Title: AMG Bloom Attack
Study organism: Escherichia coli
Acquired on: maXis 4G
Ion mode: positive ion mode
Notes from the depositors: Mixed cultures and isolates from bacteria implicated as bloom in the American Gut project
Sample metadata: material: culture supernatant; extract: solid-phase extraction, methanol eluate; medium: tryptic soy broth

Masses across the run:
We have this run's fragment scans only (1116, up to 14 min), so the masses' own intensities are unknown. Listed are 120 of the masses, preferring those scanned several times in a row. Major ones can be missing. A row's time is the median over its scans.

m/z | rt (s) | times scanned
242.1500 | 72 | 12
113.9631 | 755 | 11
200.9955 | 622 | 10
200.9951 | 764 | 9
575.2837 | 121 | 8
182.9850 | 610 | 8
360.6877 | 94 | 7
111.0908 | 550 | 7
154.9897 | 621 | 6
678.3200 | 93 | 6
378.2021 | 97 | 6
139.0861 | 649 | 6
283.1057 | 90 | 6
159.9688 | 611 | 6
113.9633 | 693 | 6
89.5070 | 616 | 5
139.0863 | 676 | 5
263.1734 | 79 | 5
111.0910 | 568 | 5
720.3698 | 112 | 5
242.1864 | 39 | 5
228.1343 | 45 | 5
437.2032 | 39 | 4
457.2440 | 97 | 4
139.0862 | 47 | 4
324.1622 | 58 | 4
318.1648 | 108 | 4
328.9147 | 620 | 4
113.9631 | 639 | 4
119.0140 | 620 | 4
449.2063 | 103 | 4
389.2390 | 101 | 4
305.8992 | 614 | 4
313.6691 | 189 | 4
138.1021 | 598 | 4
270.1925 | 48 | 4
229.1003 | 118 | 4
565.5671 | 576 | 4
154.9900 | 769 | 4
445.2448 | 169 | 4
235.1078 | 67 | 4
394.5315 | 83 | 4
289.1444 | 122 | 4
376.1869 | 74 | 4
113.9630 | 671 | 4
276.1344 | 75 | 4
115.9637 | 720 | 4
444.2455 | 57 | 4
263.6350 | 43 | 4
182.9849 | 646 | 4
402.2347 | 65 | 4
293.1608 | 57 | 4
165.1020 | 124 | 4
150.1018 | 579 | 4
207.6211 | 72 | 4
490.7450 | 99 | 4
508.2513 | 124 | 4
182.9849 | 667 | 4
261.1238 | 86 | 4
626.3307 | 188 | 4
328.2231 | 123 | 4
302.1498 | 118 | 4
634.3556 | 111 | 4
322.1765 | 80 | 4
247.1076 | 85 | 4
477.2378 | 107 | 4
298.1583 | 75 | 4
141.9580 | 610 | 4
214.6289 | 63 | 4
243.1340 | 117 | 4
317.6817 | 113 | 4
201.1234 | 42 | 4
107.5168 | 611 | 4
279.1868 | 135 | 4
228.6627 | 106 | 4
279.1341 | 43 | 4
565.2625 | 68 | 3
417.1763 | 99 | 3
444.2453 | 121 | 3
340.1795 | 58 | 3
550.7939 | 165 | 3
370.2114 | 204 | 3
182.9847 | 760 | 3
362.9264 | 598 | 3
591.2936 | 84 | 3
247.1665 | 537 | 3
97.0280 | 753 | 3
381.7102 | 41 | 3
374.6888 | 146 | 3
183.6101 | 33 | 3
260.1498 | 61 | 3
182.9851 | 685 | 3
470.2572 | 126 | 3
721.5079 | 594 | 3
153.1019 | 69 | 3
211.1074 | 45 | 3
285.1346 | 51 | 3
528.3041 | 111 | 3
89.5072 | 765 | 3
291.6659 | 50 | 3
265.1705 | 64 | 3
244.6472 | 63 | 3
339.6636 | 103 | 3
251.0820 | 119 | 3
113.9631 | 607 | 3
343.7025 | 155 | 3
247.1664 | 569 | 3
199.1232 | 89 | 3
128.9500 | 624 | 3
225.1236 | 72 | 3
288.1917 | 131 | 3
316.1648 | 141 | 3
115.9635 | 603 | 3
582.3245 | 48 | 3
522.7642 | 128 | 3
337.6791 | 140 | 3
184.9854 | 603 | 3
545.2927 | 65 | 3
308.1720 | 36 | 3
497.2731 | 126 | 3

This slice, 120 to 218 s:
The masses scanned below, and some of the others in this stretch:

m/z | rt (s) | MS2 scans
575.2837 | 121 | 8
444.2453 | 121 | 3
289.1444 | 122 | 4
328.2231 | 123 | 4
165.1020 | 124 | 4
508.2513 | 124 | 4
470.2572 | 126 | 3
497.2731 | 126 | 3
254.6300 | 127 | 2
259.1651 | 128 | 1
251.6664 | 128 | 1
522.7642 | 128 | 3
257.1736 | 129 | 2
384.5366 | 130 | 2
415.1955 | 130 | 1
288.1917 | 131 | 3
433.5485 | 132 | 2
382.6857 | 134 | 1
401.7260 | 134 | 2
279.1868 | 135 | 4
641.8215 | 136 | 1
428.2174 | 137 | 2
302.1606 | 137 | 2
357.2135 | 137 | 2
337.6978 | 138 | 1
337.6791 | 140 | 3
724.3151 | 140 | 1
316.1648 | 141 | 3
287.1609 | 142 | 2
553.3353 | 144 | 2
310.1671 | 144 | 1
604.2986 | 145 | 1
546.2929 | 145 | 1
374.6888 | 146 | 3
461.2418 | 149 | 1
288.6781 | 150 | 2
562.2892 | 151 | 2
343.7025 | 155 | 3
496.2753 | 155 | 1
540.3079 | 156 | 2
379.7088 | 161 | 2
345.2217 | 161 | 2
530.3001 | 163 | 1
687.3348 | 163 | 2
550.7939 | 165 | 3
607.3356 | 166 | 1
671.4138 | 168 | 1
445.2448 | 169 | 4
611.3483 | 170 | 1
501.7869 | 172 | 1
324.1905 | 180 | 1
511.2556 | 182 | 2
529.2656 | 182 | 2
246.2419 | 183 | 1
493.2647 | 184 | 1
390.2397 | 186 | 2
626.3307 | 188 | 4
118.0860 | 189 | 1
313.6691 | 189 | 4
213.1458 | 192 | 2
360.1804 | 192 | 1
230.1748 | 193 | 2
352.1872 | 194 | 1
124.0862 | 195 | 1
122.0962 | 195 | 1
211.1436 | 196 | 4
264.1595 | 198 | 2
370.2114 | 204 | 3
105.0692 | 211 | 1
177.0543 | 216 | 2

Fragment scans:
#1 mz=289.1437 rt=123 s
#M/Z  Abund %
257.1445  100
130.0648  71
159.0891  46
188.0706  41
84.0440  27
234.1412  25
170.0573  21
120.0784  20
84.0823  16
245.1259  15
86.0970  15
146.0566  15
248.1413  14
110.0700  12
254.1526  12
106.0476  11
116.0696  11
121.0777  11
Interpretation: Small ions: 116.0696 C5H10NO2+, 86.0970 C5H12N+. No confident formula. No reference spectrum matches.

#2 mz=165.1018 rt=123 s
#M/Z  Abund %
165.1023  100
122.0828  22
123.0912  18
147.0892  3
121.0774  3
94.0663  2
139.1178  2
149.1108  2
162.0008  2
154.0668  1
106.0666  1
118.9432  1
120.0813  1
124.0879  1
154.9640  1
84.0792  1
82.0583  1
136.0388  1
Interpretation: Likely formula C9H12N2O ([M+H]+, ion C9H13N2O+). (p = 0.90). Likely class: Diazines. This scan alone may not settle the call.
Peak formulas, by exact mass: 84.0792 C5H10N+ loss of C4H3NO; 94.0663 C6H8N+ loss of C3H5NO; 120.0813 C8H10N+ loss of CH3NO; 123.0912 C7H11N2+ loss of C2H2O; 165.1023 C9H13N2O+ (precursor)

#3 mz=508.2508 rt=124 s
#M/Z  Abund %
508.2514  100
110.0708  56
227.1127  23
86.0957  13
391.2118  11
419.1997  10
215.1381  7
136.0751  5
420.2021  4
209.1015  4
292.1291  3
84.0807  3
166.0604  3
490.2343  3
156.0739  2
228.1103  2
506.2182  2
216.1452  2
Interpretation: Best ion formula, uncertain: C22H34N7O7+. (p = 0.67).
Peak formulas, by exact mass: 84.0807 C5H10N+; 86.0957 C5H12N+; 110.0708 C5H8N3+; 136.0751 C8H10NO+; 166.0604 C7H8N3O2+; 215.1381 C10H19N2O3+; 292.1291 C14H18N3O4+; 419.1997 C19H27N6O5+ loss of C3H7NO2; 508.2514 C22H34N7O7+ (precursor)

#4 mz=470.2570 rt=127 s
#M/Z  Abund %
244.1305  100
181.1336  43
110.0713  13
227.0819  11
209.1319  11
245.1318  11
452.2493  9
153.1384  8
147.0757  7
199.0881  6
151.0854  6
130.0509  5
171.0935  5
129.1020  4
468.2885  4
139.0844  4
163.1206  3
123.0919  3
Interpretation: Best ion formula, uncertain: C21H36N5O7+. This ion alone may not settle the call. (p = 0.58).
Peak formulas, by exact mass: 110.0713 C5H8N3+; 129.1020 C6H13N2O+; 130.0509 C5H8NO3+; 147.0757 C5H11N2O3+; 151.0854 C8H11N2O+; 153.1384 C9H17N2+; 181.1336 C10H17N2O+; 199.0881 C12H11N2O+; 209.1319 C16H17+; 227.0819 C13H11N2O2+; 452.2493 C21H34N5O6+ loss of H2O

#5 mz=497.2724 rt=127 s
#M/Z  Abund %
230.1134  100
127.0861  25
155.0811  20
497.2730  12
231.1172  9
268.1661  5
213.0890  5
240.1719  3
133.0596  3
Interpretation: Tentatively CCC(C)C(NC(=O)C1CCCN1C(=O)CN)C(=O)N1CCCC1C(=O)NC(CC(N)=O)C(=O)O or a related isomer (C22H36N6O7, [M+H]+). (p = 0.52). Likely class: Polypeptides.
Peak formulas, by exact mass: 127.0861 C6H11N2O+; 155.0811 C7H11N2O2+; 230.1134 C9H16N3O4+; 497.2730 C22H37N6O7+ (precursor)

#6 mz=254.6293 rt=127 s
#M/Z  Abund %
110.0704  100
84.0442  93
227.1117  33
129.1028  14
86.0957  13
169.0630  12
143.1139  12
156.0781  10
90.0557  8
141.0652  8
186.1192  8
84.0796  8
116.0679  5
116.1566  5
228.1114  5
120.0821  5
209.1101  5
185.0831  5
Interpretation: No confident formula. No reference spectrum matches.

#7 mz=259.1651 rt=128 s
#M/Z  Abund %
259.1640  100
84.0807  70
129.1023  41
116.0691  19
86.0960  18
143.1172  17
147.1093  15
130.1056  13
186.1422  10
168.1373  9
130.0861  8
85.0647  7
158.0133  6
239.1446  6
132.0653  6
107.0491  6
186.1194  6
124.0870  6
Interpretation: Best ion formula, uncertain: C12H23N2O4+. (p = 0.66). Likely class: Carboxylic acids and derivatives.
Possible structures for C12H22N2O4 [M+H]+ (probability): N6-Cyclopentyloxycarbon-yl-lysine (Cyc), NC(CCCCNC(=O)OC1CCCC1)C(=O)O 0.38; other 0.62
Peak formulas, by exact mass: 84.0807 C5H10N+; 85.0647 C5H9O+; 86.0960 C5H12N+; 107.0491 C7H7O+; 116.0691 C5H10NO2+; 129.1023 C6H13N2O+; 130.0861 C6H12NO2+; 132.0653 C5H10NO3+; 143.1172 C7H15N2O+; 168.1373 C10H18NO+ loss of C2H5NO3; 259.1640 C12H23N2O4+ (precursor)

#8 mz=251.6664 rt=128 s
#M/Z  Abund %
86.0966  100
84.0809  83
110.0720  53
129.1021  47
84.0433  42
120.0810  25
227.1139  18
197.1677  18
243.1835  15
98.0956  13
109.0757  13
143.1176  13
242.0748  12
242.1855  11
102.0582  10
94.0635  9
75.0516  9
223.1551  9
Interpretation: No confident formula. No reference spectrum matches.

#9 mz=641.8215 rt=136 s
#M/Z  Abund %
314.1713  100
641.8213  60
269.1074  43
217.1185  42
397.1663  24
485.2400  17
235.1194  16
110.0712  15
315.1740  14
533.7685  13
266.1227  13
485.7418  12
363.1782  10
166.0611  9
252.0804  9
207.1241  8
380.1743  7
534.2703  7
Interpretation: No confident formula. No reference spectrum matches.

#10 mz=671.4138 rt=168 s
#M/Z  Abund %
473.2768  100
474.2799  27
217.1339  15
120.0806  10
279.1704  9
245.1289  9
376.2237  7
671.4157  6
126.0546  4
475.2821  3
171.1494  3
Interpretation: Tentatively CC(C)CC(NC(=O)C(Cc1ccccc1)NC(=O)C1CCCN1C(=O)C1CCCN1C(=O)C(NC(=O)C(N)C(C)C)C(C)C)C(=O)O or a related isomer (C35H54N6O7, [M+H]+). (p = 0.58). Likely class: Polypeptides.
Peak formulas, by exact mass: 120.0806 C8H10N+; 217.1339 C13H17N2O+; 245.1289 C14H17N2O2+; 279.1704 C15H23N2O3+; 473.2768 C25H37N4O5+; 671.4157 C35H55N6O7+ (precursor)

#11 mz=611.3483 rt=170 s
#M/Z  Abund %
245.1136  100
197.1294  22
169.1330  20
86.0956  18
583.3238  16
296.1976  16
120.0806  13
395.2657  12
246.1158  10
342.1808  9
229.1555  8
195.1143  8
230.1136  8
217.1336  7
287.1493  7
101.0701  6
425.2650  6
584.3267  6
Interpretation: Small ions: 120.0806 C8H10N+, 101.0701 C4H9N2O+, 86.0956 C5H12N+. No confident formula. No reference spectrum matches.

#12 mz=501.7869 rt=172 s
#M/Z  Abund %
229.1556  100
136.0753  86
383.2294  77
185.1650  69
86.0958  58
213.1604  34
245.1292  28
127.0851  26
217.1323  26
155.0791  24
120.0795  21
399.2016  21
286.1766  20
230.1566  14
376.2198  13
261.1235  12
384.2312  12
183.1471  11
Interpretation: Small ions: 86.0958 C5H12N+. No confident formula. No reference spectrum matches.

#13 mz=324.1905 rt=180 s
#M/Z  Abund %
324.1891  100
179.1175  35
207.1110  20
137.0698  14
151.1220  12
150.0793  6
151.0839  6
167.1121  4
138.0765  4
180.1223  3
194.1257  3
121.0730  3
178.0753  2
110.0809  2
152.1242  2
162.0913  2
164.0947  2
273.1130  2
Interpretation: Likely formula C16H25N3O4 ([M+H]+, ion C16H26N3O4+). (p = 0.86). Likely class: Carboxylic acids and derivatives.
Peak formulas, by exact mass: 137.0698 C7H9N2O+; 138.0765 C4H12NO4+; 151.1220 C9H15N2+; 162.0913 C10H12NO+; 179.1175 C10H15N2O+; 207.1110 C11H15N2O2+; 324.1891 C16H26N3O4+ (precursor)

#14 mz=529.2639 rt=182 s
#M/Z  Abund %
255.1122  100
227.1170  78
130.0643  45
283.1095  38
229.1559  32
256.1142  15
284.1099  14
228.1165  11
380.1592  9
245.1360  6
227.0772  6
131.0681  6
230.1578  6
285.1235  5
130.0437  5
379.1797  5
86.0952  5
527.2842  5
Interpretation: Best ion formula, uncertain: C27H37N4O7+. This ion alone may not settle the call. (p = 0.89).
Peak formulas, by exact mass: 86.0952 C5H12N+; 130.0643 C9H8N+; 227.0772 C8H11N4O4+; 227.1170 C14H15N2O+; 228.1165 C6H18N3O6+; 255.1122 C15H15N2O2+; 285.1235 C16H17N2O3+; 379.1797 C26H23N2O+; 380.1592 C21H22N3O4+

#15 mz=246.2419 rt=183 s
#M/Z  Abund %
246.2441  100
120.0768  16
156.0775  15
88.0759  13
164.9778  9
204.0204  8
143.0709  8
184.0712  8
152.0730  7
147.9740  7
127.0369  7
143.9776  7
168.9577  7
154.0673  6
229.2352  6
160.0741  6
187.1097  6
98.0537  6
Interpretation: Small ions: 88.0759 C4H10NO+. No confident formula. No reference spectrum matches.

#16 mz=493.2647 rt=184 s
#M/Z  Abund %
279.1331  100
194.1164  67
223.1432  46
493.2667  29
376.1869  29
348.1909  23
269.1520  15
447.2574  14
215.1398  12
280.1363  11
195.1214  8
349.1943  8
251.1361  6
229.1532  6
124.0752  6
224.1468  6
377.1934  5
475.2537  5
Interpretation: Likely formula C24H36N4O7 ([M+H]+, ion C24H37N4O7+). (p = 0.87).
Peak formulas, by exact mass: 124.0752 C7H10NO+; 194.1164 C11H16NO2+; 215.1398 C10H19N2O3+; 223.1432 C12H19N2O2+; 229.1532 C11H21N2O3+; 269.1520 C18H21O2+; 279.1331 C14H19N2O4+; 348.1909 C18H26N3O4+; 376.1869 C19H26N3O5+; 447.2574 C23H35N4O5+ loss of CH2O2; 475.2537 C24H35N4O6+ loss of H2O; 493.2667 C24H37N4O7+ (precursor)

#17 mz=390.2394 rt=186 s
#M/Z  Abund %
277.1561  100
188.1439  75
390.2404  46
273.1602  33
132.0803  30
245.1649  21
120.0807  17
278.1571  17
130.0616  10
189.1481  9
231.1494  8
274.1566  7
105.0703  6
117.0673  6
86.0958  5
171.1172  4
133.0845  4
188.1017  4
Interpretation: Best ion formula, uncertain: C21H32N3O4+. (p = 0.78).
Peak formulas, by exact mass: 86.0958 C5H12N+; 105.0703 C8H9+; 120.0807 C8H10N+; 130.0616 C4H8N3O2+; 132.0803 C9H10N+; 171.1172 C13H15+; 188.1439 C13H18N+; 231.1494 C14H19N2O+; 245.1649 C15H21N2O+; 273.1602 C16H21N2O2+; 390.2404 C21H32N3O4+ (precursor)

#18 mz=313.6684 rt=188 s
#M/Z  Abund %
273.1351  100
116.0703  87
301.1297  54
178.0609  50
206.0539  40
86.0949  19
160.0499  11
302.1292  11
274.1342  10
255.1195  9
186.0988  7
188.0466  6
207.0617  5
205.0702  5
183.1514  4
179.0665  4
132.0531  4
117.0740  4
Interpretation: Small ions: 86.0949 C5H12N+. No confident formula. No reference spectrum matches.

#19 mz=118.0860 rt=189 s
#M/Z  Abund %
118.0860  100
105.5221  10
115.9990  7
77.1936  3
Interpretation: Best ion formula, uncertain: C5H12NO2+. This scan alone may not settle the call.

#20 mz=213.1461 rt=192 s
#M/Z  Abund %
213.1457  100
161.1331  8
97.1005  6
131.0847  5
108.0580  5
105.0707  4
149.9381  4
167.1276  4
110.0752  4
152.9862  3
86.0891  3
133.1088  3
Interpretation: The ion is C10H22NaO3+. This ion alone may not settle the call.

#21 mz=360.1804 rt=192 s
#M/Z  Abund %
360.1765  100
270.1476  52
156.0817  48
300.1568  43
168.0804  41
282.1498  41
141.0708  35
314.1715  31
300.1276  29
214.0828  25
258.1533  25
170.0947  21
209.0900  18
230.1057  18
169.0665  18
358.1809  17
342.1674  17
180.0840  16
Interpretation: Best ion formula, uncertain: C20H26NO5+. (p = 0.63).
Peak formulas, by exact mass: 141.0708 C11H9+; 156.0817 C11H10N+; 168.0804 C12H10N+; 170.0947 C12H12N+; 270.1476 C17H20NO2+ loss of C3H6O3; 282.1498 C18H20NO2+ loss of C2H6O3; 300.1568 C18H22NO3+ loss of C2H4O2; 314.1715 C19H24NO3+ loss of CH2O2; 342.1674 C20H24NO4+ loss of H2O; 360.1765 C20H26NO5+ (precursor)

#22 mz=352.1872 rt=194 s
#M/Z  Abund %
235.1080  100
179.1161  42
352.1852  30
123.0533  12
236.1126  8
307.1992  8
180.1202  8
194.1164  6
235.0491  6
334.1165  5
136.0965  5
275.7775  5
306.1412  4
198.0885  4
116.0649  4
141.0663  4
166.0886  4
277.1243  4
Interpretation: Candidate ion formulas, none certain: C17H26N3O5+, score 0.12. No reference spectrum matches.

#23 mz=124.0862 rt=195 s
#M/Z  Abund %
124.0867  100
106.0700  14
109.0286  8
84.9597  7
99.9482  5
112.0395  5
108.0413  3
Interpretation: Best ion formula, uncertain: C6H10N3+. This scan alone may not settle the call.

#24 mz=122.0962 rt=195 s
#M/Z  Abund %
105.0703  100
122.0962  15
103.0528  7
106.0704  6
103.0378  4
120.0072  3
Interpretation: The ion is C8H12N+. (p = 0.98). Likely class: Benzene and substituted derivatives. This scan alone may not settle the call.
Peak formulas, by exact mass: 105.0703 C8H9+ loss of NH3; 122.0962 C8H12N+ (precursor)

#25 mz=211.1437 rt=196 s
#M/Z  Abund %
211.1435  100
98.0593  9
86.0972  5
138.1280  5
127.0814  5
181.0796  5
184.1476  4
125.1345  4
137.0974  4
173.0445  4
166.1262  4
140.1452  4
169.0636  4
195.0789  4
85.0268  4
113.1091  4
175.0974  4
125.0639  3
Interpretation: Best ion formula, uncertain: C11H19N2O2+.

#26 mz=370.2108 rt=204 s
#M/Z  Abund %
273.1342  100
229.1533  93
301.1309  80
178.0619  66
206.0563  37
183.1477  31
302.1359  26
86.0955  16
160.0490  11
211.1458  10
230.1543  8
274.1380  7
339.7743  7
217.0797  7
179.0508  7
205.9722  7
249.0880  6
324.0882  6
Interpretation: Best ion formula, uncertain: C21H28N3O3+. This ion alone may not settle the call. (p = 0.54).
Peak formulas, by exact mass: 86.0955 C5H12N+; 160.0490 C8H6N3O+; 183.1477 C10H19N2O+; 206.0563 C9H8N3O3+; 229.1533 C11H21N2O3+

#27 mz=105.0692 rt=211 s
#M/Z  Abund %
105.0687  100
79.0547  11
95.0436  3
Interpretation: The ion is C8H9+. This scan alone may not settle the call. (p = 0.98).
Peak formulas, by exact mass: 79.0547 C6H7+ loss of C2H2; 105.0687 C8H9+ (precursor)

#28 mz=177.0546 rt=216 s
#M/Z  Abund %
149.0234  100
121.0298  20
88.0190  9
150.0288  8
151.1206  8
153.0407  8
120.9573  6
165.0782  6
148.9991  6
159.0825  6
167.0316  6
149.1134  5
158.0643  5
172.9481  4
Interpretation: Tentatively Monoethyl phthalate, CCOC(=O)c1ccccc1C(=O)O (C10H10O4, [M+H-H2O]+). (p = 0.56). Likely class: Benzene and substituted derivatives. This scan alone may not settle the call.
Possible structures for C10H10O4 [M+H-H2O]+ (probability): Monoethyl phthalate, CCOC(=O)c1ccccc1C(=O)O 0.56; other 0.44
Peak formulas, by exact mass: 121.0298 C7H5O2+ loss of C3H4O; 149.0234 C8H5O3+ loss of C2H4

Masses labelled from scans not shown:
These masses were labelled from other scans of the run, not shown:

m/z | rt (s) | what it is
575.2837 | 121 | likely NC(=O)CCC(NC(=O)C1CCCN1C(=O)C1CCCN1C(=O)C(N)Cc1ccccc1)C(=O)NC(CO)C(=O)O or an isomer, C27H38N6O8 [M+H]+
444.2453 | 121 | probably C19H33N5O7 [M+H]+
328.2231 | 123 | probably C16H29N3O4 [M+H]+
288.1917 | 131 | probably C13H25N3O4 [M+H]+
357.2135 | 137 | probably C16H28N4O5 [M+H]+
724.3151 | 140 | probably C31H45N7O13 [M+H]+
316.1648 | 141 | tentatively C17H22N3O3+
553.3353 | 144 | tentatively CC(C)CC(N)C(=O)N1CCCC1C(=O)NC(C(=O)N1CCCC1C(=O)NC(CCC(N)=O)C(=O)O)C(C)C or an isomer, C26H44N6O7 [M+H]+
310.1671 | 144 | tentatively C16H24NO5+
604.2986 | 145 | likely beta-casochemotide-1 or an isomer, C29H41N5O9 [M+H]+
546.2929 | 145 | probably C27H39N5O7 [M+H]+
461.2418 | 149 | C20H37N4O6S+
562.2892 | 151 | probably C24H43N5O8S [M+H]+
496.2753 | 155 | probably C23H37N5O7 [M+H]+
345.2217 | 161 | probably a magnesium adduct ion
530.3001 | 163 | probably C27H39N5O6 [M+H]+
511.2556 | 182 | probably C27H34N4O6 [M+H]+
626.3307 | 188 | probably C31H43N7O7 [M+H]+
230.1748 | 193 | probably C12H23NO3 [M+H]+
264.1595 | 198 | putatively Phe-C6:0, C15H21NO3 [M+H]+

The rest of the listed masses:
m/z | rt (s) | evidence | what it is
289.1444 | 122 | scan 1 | no label
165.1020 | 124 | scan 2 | probably C9H12N2O [M+H]+
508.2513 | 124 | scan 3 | tentatively C22H34N7O7+
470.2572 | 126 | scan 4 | tentatively C21H36N5O7+
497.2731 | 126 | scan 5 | tentatively CCC(C)C(NC(=O)C1CCCN1C(=O)CN)C(=O)N1CCCC1C(=O)NC(CC(N)=O)C(=O)O or an isomer, C22H36N6O7 [M+H]+
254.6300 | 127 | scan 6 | no label
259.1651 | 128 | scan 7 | tentatively C12H23N2O4+
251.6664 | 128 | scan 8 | no label
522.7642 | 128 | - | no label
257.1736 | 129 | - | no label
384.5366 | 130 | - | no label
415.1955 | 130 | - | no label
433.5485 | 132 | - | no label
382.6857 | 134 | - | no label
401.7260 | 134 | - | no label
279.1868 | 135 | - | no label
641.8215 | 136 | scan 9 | no label
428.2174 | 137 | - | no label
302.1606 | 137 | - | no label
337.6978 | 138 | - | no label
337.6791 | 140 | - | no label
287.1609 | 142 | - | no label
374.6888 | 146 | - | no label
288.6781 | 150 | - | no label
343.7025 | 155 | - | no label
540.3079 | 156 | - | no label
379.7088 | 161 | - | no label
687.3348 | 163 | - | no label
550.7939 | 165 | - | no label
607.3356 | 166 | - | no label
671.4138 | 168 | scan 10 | tentatively CC(C)CC(NC(=O)C(Cc1ccccc1)NC(=O)C1CCCN1C(=O)C1CCCN1C(=O)C(NC(=O)C(N)C(C)C)C(C)C)C(=O)O or an isomer, C35H54N6O7 [M+H]+
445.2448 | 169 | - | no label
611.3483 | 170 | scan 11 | no label
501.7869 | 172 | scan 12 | no label
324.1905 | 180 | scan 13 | probably C16H25N3O4 [M+H]+
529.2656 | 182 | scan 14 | tentatively C27H37N4O7+
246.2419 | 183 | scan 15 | no label
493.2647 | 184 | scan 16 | probably C24H36N4O7 [M+H]+
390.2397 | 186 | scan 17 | tentatively C21H32N3O4+
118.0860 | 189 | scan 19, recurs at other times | tentatively C5H12NO2+ (perhaps background, or a peak's tail)
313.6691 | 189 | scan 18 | no label
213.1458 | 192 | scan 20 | probably C10H22NaO3+
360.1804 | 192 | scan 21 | tentatively C20H26NO5+
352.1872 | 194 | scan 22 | no label
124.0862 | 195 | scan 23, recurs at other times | tentatively C6H10N3+ (perhaps background, or a peak's tail)
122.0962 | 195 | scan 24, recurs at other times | probably C8H12N+ (perhaps background, or a peak's tail)
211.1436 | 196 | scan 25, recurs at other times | tentatively C11H19N2O2+ (perhaps background, or a peak's tail)
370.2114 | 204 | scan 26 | tentatively C21H28N3O3+
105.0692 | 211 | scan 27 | probably C8H9+
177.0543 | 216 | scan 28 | tentatively Monoethyl phthalate, C10H10O4 [M+H-H2O]+, usually a lab contaminant